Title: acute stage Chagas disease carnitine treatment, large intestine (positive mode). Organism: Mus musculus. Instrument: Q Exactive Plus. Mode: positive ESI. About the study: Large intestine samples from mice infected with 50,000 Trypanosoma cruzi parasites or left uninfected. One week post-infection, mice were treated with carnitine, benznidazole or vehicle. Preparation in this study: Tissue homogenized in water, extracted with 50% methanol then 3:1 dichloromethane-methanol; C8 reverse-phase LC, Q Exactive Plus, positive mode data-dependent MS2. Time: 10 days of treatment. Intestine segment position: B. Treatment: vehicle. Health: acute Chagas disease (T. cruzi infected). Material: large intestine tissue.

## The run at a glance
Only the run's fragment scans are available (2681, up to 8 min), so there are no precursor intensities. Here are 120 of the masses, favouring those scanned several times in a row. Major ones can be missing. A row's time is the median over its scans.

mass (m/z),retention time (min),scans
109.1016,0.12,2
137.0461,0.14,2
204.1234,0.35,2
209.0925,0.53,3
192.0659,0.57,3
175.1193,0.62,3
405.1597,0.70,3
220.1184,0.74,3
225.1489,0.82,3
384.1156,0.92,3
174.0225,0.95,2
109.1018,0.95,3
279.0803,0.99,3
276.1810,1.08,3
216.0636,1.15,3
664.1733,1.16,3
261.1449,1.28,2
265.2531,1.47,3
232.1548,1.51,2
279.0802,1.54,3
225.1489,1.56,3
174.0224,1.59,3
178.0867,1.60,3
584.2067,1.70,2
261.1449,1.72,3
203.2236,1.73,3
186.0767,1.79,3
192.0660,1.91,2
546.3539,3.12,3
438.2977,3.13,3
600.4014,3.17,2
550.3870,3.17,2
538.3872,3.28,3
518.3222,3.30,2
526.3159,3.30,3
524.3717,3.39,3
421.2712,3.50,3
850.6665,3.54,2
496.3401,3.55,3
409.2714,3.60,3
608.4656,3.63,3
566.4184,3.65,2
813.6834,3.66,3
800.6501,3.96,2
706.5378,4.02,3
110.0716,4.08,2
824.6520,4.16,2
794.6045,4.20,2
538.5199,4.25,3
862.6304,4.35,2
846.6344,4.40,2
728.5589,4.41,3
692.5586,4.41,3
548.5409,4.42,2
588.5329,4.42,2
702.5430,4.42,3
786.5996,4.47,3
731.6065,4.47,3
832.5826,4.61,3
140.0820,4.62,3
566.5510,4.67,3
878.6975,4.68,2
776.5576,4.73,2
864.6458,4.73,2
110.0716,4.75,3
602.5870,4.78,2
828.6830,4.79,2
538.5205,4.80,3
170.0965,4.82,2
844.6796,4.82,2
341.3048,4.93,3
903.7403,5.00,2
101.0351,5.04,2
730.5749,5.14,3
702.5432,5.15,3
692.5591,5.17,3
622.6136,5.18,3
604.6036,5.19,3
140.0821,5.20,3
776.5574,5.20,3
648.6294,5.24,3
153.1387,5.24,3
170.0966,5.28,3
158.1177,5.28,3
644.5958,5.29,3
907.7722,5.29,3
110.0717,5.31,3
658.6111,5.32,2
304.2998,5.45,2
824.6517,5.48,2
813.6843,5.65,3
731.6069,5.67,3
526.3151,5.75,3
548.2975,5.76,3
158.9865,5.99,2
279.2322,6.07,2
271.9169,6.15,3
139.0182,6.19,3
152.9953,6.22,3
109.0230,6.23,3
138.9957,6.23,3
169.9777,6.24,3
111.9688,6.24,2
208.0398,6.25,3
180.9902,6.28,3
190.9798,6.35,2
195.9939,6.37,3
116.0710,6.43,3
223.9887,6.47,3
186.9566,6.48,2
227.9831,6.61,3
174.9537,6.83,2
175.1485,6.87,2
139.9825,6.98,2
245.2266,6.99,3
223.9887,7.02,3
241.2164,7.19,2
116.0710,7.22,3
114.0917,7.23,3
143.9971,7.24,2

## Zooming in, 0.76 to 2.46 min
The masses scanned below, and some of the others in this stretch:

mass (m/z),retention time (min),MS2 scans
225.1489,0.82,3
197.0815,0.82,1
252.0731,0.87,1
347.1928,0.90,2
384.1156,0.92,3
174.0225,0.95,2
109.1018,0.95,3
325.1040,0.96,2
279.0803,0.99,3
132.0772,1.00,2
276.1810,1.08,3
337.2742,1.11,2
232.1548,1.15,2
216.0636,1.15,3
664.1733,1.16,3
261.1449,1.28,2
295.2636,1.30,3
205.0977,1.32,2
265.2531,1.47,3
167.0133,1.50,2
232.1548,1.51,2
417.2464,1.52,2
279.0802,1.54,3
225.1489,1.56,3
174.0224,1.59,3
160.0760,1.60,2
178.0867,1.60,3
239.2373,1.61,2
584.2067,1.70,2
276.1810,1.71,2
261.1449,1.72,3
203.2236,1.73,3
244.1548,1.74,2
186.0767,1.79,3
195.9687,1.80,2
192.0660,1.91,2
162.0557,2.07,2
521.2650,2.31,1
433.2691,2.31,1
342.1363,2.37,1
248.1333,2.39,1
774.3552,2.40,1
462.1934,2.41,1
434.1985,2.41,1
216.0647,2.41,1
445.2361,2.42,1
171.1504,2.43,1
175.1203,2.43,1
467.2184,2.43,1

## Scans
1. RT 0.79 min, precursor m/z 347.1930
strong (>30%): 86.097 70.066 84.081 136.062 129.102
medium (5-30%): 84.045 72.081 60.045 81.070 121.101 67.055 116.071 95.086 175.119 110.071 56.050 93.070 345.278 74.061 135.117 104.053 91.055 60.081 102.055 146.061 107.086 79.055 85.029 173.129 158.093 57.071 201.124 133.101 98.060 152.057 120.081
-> Likely formula C14H26N4O6 ([M+H]+, ion C14H27N4O6+).
Peak assignments:
56.050 = C3H6N+
57.071 = C4H9+
60.045 = C2H6NO+
60.081 = C3H10N+
67.055 = C5H7+
70.066 = C4H8N+
72.081 = C4H10N+
74.061 = C3H8NO+
79.055 = C6H7+
81.070 = C6H9+
84.045 = C4H6NO+
84.081 = C5H10N+
85.029 = C4H5O2+
86.097 = C5H12N+
91.055 = C7H7+
93.070 = C7H9+
95.086 = C7H11+
98.060 = C5H8NO+
102.055 = C4H8NO2+
107.086 = C8H11+
110.071 = C5H8N3+
116.071 = C5H10NO2+
120.081 = C8H10N+
121.101 = C9H13+
129.102 = C6H13N2O+
133.101 = C10H13+
135.117 = C10H15+
136.062 = C4H10NO4+
146.061 = C9H8NO+
152.057 = C4H10NO5+
158.093 = C6H12N3O2+
173.129 = C8H17N2O2+
175.119 = C6H15N4O2+
201.124 = C9H17N2O3+

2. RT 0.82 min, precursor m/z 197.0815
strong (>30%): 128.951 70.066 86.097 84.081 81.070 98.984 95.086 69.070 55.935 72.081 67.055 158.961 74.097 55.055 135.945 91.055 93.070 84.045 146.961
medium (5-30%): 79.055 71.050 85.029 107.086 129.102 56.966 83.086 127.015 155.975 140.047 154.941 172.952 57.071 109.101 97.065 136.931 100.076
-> Low-mass fragments fit 109.101 C8H13+, 107.086 C8H11+, 97.065 C6H9O+, 95.086 C7H11+, 93.070 C7H9+, 91.055 C7H7+, 85.029 C4H5O2+, 83.086 C6H11+, 81.070 C6H9+, 79.055 C6H7+, 71.050 C4H7O+, 69.070 C5H9+, 67.055 C5H7+, 57.071 C4H9+, 55.055 C4H7+. No confident formula. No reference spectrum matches.

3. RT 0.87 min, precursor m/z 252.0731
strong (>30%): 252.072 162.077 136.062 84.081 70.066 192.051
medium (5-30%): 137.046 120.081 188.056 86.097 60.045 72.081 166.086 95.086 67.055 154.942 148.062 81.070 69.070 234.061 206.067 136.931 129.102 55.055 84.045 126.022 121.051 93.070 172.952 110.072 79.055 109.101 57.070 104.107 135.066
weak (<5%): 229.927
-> Composition C9H10N5O4+; not identified further. Likely class: Carboxylic acids and derivatives.
Peak assignments:
55.055 = C4H7+
60.045 = C2H6NO+
67.055 = C5H7+
79.055 = C6H7+
81.070 = C6H9+
84.045 = C4H6NO+
110.072 = C5H8N3+
121.051 = C5H5N4+
135.066 = C6H7N4+
137.046 = C5H5N4O+
162.077 = C7H8N5+ loss of C2H2O4
166.086 = C7H10N4O+•
188.056 = C8H6N5O+ loss of CH2O2 + H2O
192.051 = C7H6N5O2+ loss of C2H4O2
206.067 = C8H8N5O2+ loss of CH2O2
234.061 = C9H8N5O3+ loss of H2O
252.072 = C9H10N5O4+ precursor

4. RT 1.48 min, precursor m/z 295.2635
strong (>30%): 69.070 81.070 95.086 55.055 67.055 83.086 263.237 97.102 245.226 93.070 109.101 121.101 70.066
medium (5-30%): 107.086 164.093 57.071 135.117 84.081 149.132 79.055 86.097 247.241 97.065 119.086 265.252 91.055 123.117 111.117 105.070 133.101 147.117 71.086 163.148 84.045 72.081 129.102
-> Lipid FA 18:1;O methyl ester (C19H36O3, [M+H-H2O]+), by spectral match.
Peak assignments:
55.055 = C4H7+
57.071 = C4H9+
67.055 = C5H7+
69.070 = C5H9+
71.086 = C5H11+
79.055 = C6H7+
81.070 = C6H9+
83.086 = C6H11+
91.055 = C7H7+
93.070 = C7H9+
95.086 = C7H11+
97.065 = C6H9O+
97.102 = C7H13+
105.070 = C8H9+
107.086 = C8H11+
109.101 = C8H13+
111.117 = C8H15+
119.086 = C9H11+
121.101 = C9H13+
123.117 = C9H15+
133.101 = C10H13+
135.117 = C10H15+
147.117 = C11H15+
149.132 = C11H17+
163.148 = C12H19+
245.226 = C18H29+
263.237 = C18H31O+ loss of CH4O

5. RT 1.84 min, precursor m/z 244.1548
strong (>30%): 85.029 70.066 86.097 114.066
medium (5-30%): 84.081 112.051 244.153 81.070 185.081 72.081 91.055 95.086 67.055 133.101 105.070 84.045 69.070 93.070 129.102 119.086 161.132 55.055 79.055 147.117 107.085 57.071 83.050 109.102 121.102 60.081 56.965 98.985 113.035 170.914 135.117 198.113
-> CAR 5:1, C12H21NO4, [M+H]+; acylcarnitine by its class-specific fragments. The chain is known only by its carbons and double bonds.
Peak assignments:
55.055 = C4H7+
57.071 = C4H9+
60.081 = C3H10N+
67.055 = C5H7+
69.070 = C5H9+
70.066 = C4H8N+
72.081 = C4H10N+
79.055 = C6H7+
81.070 = C6H9+
83.050 = C5H7O+
84.045 = C4H6NO+
84.081 = C5H10N+
85.029 = C4H5O2+
86.097 = C5H12N+
91.055 = C7H7+
93.070 = C7H9+
95.086 = C7H11+
105.070 = C8H9+
107.085 = C8H11+
109.102 = C8H13+
119.086 = C9H11+
121.102 = C9H13+
133.101 = C10H13+
135.117 = C10H15+
147.117 = C11H15+
185.081 = C9H13O4+ loss of C3H9N
198.113 = C10H16NO3+ loss of C2H6O
244.153 = C12H22NO4+ precursor

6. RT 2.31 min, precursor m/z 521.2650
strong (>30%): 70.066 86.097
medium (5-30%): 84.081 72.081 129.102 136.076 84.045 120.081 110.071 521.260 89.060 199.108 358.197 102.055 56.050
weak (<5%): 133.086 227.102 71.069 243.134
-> Low-mass fragments fit 120.081 C8H10N+, 110.071 C5H8N3+, 102.055 C4H8NO2+, 89.060 C4H9O2+, 86.097 C5H12N+, 84.081 C5H10N+, 84.045 C4H6NO+, 72.081 C4H10N+, 70.066 C4H8N+, 56.050 C3H6N+. Ranked ion formulas (unconfirmed): C30H37N2O6+, score 0.39. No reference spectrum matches.

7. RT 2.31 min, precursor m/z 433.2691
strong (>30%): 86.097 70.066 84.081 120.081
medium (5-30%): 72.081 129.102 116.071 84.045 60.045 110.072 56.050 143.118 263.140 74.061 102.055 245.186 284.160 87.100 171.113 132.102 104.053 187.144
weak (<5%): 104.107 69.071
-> Tentative composition C19H37N4O7+.
Peak assignments:
56.050 = C3H6N+
60.045 = C2H6NO+
69.071 = C5H9+
70.066 = C4H8N+
72.081 = C4H10N+
74.061 = C3H8NO+
84.045 = C4H6NO+
84.081 = C5H10N+
86.097 = C5H12N+
102.055 = C4H8NO2+
104.107 = C5H14NO+
110.072 = C5H8N3+
116.071 = C5H10NO2+
120.081 = C8H10N+
129.102 = C6H13N2O+
132.102 = C6H14NO2+
143.118 = C7H15N2O+
171.113 = C8H15N2O2+
187.144 = C9H19N2O2+
245.186 = C12H25N2O3+

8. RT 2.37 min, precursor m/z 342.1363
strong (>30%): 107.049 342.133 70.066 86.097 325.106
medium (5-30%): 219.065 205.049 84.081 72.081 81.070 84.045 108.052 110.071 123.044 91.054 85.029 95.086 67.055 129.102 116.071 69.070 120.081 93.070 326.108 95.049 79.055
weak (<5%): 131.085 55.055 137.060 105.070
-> Tentative composition C19H20NO5+.
Ranked candidates for C19H19NO5 [M+H]+:
O=C1CC(c2ccc(O)cc2)Oc2cc(O)c(C3CCCN3)c(O)c21 20%
NCCc1cc(O)c(O)c2c(=O)cc(CCc3ccc(O)cc3)oc12 (in silico) 3%
something else 77%
Peak assignments:
55.055 = C4H7+
67.055 = C5H7+
69.070 = C5H9+
70.066 = C4H8N+
72.081 = C4H10N+
79.055 = C6H7+
81.070 = C6H9+
84.045 = C4H6NO+
84.081 = C5H10N+
85.029 = C4H5O2+
86.097 = C5H12N+
91.054 = C7H7+
93.070 = C7H9+
95.049 = C6H7O+
95.086 = C7H11+
105.070 = C8H9+
107.049 = C7H7O+
116.071 = C5H10NO2+
120.081 = C8H10N+
123.044 = C7H7O2+
131.085 = C10H11+
137.060 = C8H9O2+
205.049 = C11H9O4+
219.065 = C12H11O4+
342.133 = C19H20NO5+ precursor

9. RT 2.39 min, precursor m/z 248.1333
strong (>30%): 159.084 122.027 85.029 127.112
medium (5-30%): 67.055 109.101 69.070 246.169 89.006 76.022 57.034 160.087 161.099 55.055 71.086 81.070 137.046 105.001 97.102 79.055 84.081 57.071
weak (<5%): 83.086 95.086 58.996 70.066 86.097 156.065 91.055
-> Low-mass fragments fit 109.101 C8H13+, 97.102 C7H13+, 85.029 C4H5O2+, 84.081 C5H10N+, 81.070 C6H9+, 71.086 C5H11+, 69.070 C5H9+, 67.055 C5H7+, 57.071 C4H9+, 57.034 C3H5O+, 55.055 C4H7+. No confident formula. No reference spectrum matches.

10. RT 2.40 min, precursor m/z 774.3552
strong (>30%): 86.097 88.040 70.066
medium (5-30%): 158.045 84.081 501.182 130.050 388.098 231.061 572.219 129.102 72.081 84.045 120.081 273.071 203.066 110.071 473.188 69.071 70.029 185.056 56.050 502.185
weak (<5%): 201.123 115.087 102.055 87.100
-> Tentative composition C32H52N7O15+. A better scan would help confirm this.
Peak assignments:
56.050 = C3H6N+
69.071 = C5H9+
70.029 = C3H4NO+
70.066 = C4H8N+
72.081 = C4H10N+
84.045 = C4H6NO+
84.081 = C5H10N+
86.097 = C5H12N+
88.040 = C3H6NO2+
102.055 = C4H8NO2+
110.071 = C5H8N3+
115.087 = C5H11N2O+
120.081 = C8H10N+
129.102 = C6H13N2O+
130.050 = C5H8NO3+
158.045 = C6H8NO4+
185.056 = C7H9N2O4+
201.123 = C9H17N2O3+
203.066 = C7H11N2O5+
231.061 = C8H11N2O6+

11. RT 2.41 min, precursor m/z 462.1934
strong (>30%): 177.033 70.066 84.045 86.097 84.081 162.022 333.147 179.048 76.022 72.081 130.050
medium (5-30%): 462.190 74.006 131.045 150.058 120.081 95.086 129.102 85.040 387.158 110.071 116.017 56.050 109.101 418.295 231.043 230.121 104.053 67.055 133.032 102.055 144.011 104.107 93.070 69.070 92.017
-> Tentative composition C19H32N3O8S+. A better scan would help confirm this.
Peak assignments:
56.050 = C3H6N+
67.055 = C5H7+
69.070 = C5H9+
70.066 = C4H8N+
72.081 = C4H10N+
74.006 = C2H4NS+
76.022 = C2H6NS+
84.045 = C4H6NO+
84.081 = C5H10N+
85.040 = C3H5N2O+
86.097 = C5H12N+
92.017 = C2H6NOS+
93.070 = C7H9+
95.086 = C7H11+
102.055 = C4H8NO2+
104.053 = C4H10NS+
104.107 = C5H14NO+
109.101 = C8H13+
110.071 = C5H8N3+
116.017 = C4H6NOS+
120.081 = C8H10N+
129.102 = C6H13N2O+
130.050 = C5H8NO3+
131.045 = C4H7N2O3+
133.032 = C5H9O2S+
144.011 = C5H6NO2S+
150.058 = C5H12NO2S+
162.022 = C5H8NO3S+
177.033 = C5H9N2O3S+
230.121 = C11H20NO2S+
231.043 = C8H11N2O4S+
333.147 = C14H25N2O5S+
387.158 = C17H27N2O6S+ loss of C2H5NO2
462.190 = C19H32N3O8S+ precursor

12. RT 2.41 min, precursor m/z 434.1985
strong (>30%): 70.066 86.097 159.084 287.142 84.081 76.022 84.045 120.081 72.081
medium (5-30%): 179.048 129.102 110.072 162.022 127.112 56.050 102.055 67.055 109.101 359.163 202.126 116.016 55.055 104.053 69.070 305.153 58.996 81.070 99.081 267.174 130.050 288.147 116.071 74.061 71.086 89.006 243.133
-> Likely formula C18H31N3O7S ([M+H]+, ion C18H32N3O7S+).
Ranked candidates for C18H31N3O7S [M+H]+:
CCCCCC(=O)CCSCC(NC(=O)CCC(N)C(=O)O)C(=O)NCC(=O)O (in silico) 20%
CCCCCC(CC=O)SCC(NC(=O)CCC(N)C(=O)O)C(=O)NCC(=O)O 4%
something else 76%
Peak assignments:
55.055 = C4H7+
56.050 = C3H6N+
58.996 = C2H3S+
67.055 = C5H7+
69.070 = C5H9+
70.066 = C4H8N+
71.086 = C5H11+
72.081 = C4H10N+
74.061 = C3H8NO+
76.022 = C2H6NS+
81.070 = C6H9+
84.045 = C4H6NO+
84.081 = C5H10N+
86.097 = C5H12N+
89.006 = C3H5OS+
99.081 = C6H11O+
102.055 = C4H8NO2+
104.053 = C4H10NS+
109.101 = C8H13+
110.072 = C5H8N3+
116.016 = C4H6NOS+
116.071 = C5H10NO2+
120.081 = C8H10N+
127.112 = C8H15O+
129.102 = C6H13N2O+
130.050 = C5H8NO3+
159.084 = C8H15OS+
162.022 = C5H8NO3S+
202.126 = C10H20NOS+
267.174 = C11H27N2O3S+
287.142 = C13H23N2O3S+
305.153 = C13H25N2O4S+
359.163 = C16H27N2O5S+ loss of C2H5NO2

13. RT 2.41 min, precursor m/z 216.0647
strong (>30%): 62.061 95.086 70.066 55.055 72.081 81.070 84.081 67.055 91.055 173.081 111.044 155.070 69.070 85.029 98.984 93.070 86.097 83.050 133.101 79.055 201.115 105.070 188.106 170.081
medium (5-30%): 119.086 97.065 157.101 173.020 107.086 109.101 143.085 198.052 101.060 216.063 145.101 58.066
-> Low-mass fragments fit 119.086 C9H11+, 111.044 C6H7O2+, 107.086 C8H11+, 105.070 C8H9+, 101.060 C5H9O2+, 97.065 C6H9O+, 93.070 C7H9+, 91.055 C7H7+, 85.029 C4H5O2+, 83.050 C5H7O+, 81.070 C6H9+, 79.055 C6H7+, 72.081 C4H10N+, 70.066 C4H8N+, 69.070 C5H9+, 67.055 C5H7+, 62.061 C2H8NO+, 58.066 C3H8N+, 55.055 C4H7+. No confident formula. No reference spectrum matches.

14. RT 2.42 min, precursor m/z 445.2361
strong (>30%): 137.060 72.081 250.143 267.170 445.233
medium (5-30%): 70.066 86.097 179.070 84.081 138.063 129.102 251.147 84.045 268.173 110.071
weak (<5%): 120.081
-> Tentatively JBIR-94, COc1cc(CCC(=O)NCCCCNC(=O)CCc2ccc(O)c(OC)c2)ccc1O (C24H32N2O6, [M+H]+). Likely class: Phenols.
Ranked candidates for C24H32N2O6 [M+H]+:
JBIR-94, COc1cc(CCC(=O)NCCCCNC(=O)CCc2ccc(O)c(OC)c2)ccc1O 61%
COc1ccc(CCC(=O)NCCCCNC(=O)CCc2ccc(OC)c(O)c2)cc1O (in silico) 3%
something else 36%
Peak assignments:
70.066 = C4H8N+
72.081 = C4H10N+
84.045 = C4H6NO+
84.081 = C5H10N+
86.097 = C5H12N+
120.081 = C8H10N+
129.102 = C6H13N2O+
137.060 = C8H9O2+
179.070 = C10H11O3+
250.143 = C14H20NO3+
267.170 = C14H23N2O3+
445.233 = C24H33N2O6+ precursor

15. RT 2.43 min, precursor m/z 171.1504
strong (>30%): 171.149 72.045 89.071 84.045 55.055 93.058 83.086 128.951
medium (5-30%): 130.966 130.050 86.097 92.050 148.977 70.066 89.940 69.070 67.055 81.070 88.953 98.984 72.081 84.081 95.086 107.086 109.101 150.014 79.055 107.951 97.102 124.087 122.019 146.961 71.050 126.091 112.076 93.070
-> Low-mass fragments fit 112.076 C6H10NO+, 109.101 C8H13+, 97.102 C7H13+, 95.086 C7H11+, 89.071 C3H9N2O+, 86.097 C5H12N+, 84.081 C5H10N+, 84.045 C4H6NO+, 83.086 C6H11+, 81.070 C6H9+, 72.081 C4H10N+, 72.045 C3H6NO+, 71.050 C4H7O+, 70.066 C4H8N+, 69.070 C5H9+, 67.055 C5H7+, 55.055 C4H7+. No confident formula. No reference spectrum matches.

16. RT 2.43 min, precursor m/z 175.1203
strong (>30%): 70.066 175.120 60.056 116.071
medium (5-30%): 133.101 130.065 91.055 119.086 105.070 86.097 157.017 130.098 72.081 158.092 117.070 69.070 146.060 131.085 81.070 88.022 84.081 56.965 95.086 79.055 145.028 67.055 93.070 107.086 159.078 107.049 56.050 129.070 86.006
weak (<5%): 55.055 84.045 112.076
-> Low-mass fragments fit 158.092 C6H12N3O2+, 130.098 C5H12N3O+, 116.071 C5H10NO2+, 107.086 C8H11+, 95.086 C7H11+, 93.070 C7H9+, 86.097 C5H12N+, 84.081 C5H10N+, 81.070 C6H9+, 79.055 C6H7+, 72.081 C4H10N+, 70.066 C4H8N+, 69.070 C5H9+, 67.055 C5H7+, 56.050 C3H6N+. No confident formula. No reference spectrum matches.

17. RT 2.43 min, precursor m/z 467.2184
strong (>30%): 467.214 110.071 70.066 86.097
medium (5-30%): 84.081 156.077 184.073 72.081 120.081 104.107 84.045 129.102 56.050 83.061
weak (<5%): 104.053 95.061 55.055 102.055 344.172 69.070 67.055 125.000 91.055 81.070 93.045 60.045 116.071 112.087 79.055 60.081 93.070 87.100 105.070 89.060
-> Comes out with scan 14, and together they fit one molecule, C24H32N2O6, as [M+H]+ there and [M+Na]+ here. The ion is then C24H32N2NaO6+.
Peak assignments:
55.055 = C4H7+
56.050 = C3H6N+
60.045 = C2H6NO+
60.081 = C3H10N+
67.055 = C5H7+
69.070 = C5H9+
70.066 = C4H8N+
72.081 = C4H10N+
79.055 = C6H7+
81.070 = C6H9+
83.061 = C4H7N2+
84.045 = C4H6NO+
84.081 = C5H10N+
86.097 = C5H12N+
91.055 = C7H7+
93.045 = C5H5N2+
93.070 = C7H9+
95.061 = C5H7N2+
102.055 = C4H8NO2+
104.107 = C5H14NO+
105.070 = C8H9+
116.071 = C5H10NO2+
120.081 = C8H10N+
129.102 = C6H13N2O+
467.214 = C24H32N2NaO6+ precursor

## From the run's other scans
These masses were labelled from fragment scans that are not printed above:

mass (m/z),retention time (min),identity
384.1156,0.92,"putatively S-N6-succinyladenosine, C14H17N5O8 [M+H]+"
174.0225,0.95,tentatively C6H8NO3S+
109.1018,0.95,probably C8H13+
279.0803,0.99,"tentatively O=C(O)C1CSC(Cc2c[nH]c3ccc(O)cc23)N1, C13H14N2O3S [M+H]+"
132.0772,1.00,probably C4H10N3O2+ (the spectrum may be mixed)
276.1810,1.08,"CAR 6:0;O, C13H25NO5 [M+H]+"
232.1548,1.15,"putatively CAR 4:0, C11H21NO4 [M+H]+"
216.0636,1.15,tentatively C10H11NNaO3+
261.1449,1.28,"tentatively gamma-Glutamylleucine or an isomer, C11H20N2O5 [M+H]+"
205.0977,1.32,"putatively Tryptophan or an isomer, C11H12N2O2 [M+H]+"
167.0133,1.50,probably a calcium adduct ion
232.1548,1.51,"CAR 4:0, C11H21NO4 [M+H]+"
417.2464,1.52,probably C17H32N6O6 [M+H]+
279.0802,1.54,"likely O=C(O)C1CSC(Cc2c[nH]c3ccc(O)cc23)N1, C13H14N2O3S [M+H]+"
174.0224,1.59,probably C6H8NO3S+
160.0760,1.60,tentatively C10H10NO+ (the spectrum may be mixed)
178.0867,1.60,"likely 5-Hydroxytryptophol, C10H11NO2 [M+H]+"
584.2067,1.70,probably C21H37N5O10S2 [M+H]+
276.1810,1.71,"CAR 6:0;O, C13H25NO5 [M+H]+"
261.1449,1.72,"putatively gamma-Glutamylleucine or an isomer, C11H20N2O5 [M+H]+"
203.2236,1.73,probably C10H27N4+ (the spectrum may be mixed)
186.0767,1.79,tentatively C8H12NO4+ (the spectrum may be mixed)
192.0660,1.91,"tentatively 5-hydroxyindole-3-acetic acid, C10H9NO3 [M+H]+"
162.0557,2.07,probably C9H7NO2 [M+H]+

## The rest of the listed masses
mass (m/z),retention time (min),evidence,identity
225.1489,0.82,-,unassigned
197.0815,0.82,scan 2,unassigned
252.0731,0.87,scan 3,C9H10N5O4+
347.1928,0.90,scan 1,probably C14H26N4O6 [M+H]+
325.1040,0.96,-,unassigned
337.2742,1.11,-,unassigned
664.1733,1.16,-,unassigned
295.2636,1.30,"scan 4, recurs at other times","putatively FA 18:1;O methyl ester, C19H36O3 [M+H-H2O]+ (perhaps background, or a peak's tail)"
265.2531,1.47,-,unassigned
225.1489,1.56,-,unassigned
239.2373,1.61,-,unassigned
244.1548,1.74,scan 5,"CAR 5:1, C12H21NO4 [M+H]+"
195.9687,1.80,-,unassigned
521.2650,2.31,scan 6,unassigned
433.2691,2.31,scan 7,tentatively C19H37N4O7+
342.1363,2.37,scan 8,tentatively C19H20NO5+
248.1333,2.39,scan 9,unassigned
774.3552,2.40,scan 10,tentatively C32H52N7O15+
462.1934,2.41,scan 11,tentatively C19H32N3O8S+
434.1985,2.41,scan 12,probably C18H31N3O7S [M+H]+
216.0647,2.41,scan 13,unassigned
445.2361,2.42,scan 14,"tentatively JBIR-94, C24H32N2O6 [M+H]+"
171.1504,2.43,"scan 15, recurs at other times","unassigned (perhaps background, or a peak's tail)"
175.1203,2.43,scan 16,unassigned
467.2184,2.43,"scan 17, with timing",probably [M+Na]+ of the molecule that gives 445.2361 (tentatively JBIR-94)

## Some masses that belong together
- At 2.42 min, 2 masses probably come from one molecule, tentatively JBIR-94 (C24H32N2O6): 445.2361 [M+H]+ and 467.2184 [M+Na]+.